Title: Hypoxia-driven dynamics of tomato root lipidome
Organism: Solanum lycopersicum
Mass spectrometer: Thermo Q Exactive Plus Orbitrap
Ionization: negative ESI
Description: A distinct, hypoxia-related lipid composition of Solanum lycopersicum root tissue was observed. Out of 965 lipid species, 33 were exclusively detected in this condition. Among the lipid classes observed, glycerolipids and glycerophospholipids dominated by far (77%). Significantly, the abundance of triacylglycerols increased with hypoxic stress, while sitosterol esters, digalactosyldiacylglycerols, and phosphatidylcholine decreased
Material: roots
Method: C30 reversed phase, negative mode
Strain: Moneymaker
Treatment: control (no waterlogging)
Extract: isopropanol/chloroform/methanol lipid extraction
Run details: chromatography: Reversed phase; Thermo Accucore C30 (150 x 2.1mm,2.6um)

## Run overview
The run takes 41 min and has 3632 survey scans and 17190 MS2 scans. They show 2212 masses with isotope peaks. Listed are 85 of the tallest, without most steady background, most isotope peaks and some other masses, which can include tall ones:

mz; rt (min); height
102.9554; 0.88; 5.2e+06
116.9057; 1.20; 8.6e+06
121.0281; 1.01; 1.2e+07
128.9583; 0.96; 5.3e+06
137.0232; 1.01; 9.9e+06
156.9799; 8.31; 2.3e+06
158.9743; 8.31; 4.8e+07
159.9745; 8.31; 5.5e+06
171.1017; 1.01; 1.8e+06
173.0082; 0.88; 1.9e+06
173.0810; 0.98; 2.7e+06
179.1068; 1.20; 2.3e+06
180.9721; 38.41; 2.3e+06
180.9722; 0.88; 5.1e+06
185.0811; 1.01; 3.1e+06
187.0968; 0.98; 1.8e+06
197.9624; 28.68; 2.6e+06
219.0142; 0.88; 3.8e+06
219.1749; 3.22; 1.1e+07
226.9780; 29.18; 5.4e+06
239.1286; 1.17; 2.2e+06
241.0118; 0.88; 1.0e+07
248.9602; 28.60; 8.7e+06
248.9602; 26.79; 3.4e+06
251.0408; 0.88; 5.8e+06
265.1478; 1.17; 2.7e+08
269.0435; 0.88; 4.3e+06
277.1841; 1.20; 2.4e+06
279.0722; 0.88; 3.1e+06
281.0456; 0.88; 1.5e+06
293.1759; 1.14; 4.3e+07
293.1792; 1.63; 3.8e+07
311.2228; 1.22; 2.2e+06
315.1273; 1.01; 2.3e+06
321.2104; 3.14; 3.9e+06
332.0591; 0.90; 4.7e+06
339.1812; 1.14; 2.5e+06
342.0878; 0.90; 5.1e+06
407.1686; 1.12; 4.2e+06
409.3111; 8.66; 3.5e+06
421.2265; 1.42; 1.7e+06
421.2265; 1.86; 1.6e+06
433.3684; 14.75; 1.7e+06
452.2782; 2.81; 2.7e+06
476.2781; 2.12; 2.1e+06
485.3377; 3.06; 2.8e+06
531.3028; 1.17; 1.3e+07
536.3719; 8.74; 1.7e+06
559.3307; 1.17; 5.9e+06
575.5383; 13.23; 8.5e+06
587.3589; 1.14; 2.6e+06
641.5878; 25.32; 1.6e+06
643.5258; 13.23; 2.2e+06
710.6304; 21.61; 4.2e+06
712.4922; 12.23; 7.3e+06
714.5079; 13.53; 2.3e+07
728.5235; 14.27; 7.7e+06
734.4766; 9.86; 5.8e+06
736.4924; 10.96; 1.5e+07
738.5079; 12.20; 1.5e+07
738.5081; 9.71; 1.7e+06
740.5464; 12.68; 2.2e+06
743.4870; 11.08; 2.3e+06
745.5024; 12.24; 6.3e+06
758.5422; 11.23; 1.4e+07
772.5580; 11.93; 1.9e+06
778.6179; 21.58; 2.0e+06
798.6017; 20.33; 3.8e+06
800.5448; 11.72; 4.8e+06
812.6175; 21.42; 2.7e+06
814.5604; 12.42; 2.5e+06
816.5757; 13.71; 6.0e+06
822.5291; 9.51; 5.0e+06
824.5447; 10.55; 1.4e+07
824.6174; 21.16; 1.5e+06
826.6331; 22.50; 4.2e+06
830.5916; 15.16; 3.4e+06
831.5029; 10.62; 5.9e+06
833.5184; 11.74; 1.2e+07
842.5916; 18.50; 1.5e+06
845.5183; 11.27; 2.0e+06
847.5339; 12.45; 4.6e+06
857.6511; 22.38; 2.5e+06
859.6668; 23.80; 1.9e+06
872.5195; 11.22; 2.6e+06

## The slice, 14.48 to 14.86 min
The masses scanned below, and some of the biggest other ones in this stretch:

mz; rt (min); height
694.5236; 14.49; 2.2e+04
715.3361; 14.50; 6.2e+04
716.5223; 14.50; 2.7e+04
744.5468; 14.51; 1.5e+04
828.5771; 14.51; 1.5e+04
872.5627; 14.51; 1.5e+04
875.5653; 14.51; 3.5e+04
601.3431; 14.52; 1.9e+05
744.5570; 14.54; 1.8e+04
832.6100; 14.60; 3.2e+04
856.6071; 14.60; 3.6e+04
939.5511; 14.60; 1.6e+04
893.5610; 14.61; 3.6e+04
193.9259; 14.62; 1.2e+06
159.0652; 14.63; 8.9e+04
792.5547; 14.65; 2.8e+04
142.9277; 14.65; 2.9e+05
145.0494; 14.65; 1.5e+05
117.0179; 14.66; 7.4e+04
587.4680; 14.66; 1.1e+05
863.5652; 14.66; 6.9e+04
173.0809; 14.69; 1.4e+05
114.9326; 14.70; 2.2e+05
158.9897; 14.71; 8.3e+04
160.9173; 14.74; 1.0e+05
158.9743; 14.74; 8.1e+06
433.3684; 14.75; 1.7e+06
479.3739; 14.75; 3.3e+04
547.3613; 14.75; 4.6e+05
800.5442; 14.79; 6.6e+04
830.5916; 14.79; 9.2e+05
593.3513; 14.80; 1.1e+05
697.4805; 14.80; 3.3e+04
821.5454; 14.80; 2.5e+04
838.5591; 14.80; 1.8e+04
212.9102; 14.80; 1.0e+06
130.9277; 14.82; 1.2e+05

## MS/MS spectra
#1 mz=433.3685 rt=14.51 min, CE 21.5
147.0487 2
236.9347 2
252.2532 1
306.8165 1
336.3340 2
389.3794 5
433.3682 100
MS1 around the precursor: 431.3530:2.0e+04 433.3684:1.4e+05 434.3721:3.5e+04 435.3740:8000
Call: Tentative composition C28H49O3-.

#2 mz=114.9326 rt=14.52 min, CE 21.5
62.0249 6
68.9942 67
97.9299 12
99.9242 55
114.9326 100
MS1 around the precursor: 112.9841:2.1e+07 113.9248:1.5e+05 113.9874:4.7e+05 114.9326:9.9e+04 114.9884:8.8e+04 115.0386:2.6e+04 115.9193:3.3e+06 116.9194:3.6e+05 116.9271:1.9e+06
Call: Likely inorganic or metal-containing ion. A better scan would help confirm this. The spectrum may be mixed.

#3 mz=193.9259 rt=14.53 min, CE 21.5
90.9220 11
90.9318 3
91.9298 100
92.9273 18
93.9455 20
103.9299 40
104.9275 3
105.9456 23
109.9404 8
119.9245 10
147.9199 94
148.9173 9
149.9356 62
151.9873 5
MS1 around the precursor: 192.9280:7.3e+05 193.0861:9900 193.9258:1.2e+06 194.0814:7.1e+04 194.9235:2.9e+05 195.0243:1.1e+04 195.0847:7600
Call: Likely inorganic or metal-containing ion.

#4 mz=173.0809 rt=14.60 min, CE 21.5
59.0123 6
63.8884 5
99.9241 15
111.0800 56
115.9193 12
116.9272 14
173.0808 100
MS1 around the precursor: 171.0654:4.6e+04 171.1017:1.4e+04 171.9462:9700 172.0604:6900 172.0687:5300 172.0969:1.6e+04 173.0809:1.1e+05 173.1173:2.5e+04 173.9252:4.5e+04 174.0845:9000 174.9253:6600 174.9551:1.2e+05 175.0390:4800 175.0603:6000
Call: Likely inorganic or metal-containing ion. A better scan would help confirm this.

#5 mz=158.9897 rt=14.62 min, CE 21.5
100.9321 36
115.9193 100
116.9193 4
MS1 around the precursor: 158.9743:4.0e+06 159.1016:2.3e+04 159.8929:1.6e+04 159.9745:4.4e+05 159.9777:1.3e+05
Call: Likely inorganic or metal-containing ion. The spectrum may be mixed.

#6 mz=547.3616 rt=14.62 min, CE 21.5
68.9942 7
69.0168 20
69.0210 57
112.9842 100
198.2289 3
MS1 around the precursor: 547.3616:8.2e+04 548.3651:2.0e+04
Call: Appears at about the same time as scan 1, and the two masses fit one molecule, C28H50O3, as [M-H]- there and [M+CF3COO]- here. That would make the ion C30H50F3O5-.

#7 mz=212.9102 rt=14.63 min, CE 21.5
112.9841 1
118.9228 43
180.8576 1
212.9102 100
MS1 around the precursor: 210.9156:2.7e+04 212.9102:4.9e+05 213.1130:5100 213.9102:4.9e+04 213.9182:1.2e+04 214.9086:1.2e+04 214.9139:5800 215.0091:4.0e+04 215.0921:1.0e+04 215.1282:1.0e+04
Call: Likely inorganic or metal-containing ion.

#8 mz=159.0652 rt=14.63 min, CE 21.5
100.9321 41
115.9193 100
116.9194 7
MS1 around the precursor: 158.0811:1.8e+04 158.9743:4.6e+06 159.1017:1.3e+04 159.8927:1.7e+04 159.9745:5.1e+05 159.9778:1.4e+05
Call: Likely inorganic or metal-containing ion. The spectrum may be mixed.

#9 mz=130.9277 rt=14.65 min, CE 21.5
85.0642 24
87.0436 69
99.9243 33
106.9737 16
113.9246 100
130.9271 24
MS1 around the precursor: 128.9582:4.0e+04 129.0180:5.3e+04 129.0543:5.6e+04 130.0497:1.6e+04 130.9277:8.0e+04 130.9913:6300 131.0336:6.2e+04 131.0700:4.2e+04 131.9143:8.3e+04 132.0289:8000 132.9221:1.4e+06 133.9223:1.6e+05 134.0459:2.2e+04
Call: Likely inorganic or metal-containing ion. The spectrum may be mixed.

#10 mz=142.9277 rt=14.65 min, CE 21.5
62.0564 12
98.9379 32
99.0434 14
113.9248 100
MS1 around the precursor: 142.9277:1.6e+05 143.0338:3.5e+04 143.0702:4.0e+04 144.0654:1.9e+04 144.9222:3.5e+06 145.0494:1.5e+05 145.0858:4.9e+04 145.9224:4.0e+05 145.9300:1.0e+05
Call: Likely inorganic or metal-containing ion.

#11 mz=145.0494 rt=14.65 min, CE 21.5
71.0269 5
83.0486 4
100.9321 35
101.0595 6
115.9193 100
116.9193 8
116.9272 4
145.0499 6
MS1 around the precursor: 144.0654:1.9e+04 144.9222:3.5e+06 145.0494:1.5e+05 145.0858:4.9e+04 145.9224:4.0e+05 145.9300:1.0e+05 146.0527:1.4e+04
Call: Likely inorganic or metal-containing ion. The spectrum may be mixed.

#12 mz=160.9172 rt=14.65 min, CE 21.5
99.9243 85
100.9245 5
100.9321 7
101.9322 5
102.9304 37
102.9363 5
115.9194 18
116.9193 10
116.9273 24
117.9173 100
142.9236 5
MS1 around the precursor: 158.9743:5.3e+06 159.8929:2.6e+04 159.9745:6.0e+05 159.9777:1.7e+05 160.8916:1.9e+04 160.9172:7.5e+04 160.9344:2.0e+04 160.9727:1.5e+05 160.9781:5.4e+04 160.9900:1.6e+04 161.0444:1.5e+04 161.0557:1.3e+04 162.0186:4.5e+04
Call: Likely inorganic or metal-containing ion. The spectrum may be mixed.

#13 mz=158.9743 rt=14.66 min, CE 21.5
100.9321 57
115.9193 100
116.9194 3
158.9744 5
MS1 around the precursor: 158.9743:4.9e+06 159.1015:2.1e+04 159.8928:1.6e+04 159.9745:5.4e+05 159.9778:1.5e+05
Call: Likely inorganic or metal-containing ion.

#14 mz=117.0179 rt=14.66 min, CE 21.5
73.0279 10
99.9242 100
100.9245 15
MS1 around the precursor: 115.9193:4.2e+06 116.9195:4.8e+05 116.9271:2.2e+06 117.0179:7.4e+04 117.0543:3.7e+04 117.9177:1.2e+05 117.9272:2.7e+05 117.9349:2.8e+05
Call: Likely inorganic or metal-containing ion. The spectrum may be mixed.

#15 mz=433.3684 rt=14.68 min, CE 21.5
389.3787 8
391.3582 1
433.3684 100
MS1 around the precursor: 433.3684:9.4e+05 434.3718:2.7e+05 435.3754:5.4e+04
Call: Ion C28H49O3-, likely [M-H]- of C28H50O3; structure open.
Fragment ions: 433.3684 C28H49O3- precursor; 391.3582 C26H47O2- (loss of C2H2O); 389.3787 C27H49O- (loss of CO2)
Possible structures for C28H50O3 [M-H]- (probability): 49% 4-hydroxy-6-tricosylpyran-2-one, CCCCCCCCCCCCCCCCCCCCCCCc1cc(O)cc(=O)o1; 51% not listed

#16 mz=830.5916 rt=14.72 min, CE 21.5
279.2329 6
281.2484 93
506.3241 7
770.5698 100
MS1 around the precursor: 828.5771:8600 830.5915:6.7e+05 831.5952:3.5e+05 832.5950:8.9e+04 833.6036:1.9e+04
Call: [M+HCOO]- of PC 18:1_18:1, C44H84NO8P (rule-based lipid annotation).
Fragment ions: 770.5698 C43H81NO8P- (loss of C2H4O2); 506.3241 C25H49NO7P-; 281.2484 C18H33O2-; 279.2329 C18H31O2-

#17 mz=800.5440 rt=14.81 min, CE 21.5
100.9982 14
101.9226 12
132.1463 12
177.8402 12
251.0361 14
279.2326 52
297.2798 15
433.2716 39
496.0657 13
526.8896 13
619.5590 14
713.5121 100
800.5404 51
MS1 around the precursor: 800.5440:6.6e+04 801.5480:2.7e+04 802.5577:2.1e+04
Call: The fragments point to phosphatidylserine: PS 18:2_19:0, C43H80NO10P, [M-H]-.
Fragment ions: 800.5404 C43H79NO10P- precursor; 713.5121 C40H74O8P- (loss of C3H5NO2); 433.2716 C22H42O6P-; 297.2798 C19H37O2-; 279.2326 C18H31O2-

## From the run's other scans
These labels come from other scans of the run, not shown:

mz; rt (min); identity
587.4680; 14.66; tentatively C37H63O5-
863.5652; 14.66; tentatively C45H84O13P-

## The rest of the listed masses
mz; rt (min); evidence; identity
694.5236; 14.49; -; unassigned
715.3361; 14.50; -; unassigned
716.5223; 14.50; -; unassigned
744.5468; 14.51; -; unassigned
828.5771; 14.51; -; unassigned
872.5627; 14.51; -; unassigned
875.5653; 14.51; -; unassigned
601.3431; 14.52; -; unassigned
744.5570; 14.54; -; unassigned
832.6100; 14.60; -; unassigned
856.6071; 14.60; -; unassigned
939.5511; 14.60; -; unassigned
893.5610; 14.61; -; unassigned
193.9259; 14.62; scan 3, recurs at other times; probably an inorganic or metal-containing ion (perhaps background, or a peak's tail)
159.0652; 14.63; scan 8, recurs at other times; probably an inorganic or metal-containing ion (perhaps background, or a peak's tail)
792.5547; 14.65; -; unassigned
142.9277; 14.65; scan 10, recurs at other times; probably an inorganic or metal-containing ion (perhaps background, or a peak's tail)
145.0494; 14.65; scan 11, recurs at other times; probably an inorganic or metal-containing ion (perhaps background, or a peak's tail)
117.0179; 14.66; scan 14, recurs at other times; probably an inorganic or metal-containing ion (perhaps background, or a peak's tail)
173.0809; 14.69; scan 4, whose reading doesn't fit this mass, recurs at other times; unassigned (perhaps background, or a peak's tail)
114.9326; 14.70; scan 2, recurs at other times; probably an inorganic or metal-containing ion (perhaps background, or a peak's tail)
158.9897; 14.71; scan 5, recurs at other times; probably an inorganic or metal-containing ion (perhaps background, or a peak's tail)
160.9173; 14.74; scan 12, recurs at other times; probably an inorganic or metal-containing ion (perhaps background, or a peak's tail)
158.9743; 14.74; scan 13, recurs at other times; probably an inorganic or metal-containing ion (perhaps background, or a peak's tail)
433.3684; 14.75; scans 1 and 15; probably C28H50O3 [M-H]-
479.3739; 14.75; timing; probably [M+HCOO]- of the molecule that gives 433.3684 (C28H50O3)
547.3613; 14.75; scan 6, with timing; probably [M+CF3COO]- of the molecule that gives 433.3684 (C28H50O3)
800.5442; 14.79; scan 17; PS 18:2_19:0, C43H80NO10P [M-H]-
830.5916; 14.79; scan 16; PC 18:1_18:1, C44H84NO8P [M+HCOO]-
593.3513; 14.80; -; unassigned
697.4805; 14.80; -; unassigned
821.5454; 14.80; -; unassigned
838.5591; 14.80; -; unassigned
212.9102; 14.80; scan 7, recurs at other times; probably an inorganic or metal-containing ion (perhaps background, or a peak's tail)
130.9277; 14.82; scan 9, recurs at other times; probably an inorganic or metal-containing ion (perhaps background, or a peak's tail)

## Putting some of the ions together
- At 14.75 min, 3 masses probably come from one molecule, C28H50O3: 433.3684 [M-H]-, 479.3739 [M+HCOO]- and 547.3613 [M+CF3COO]-.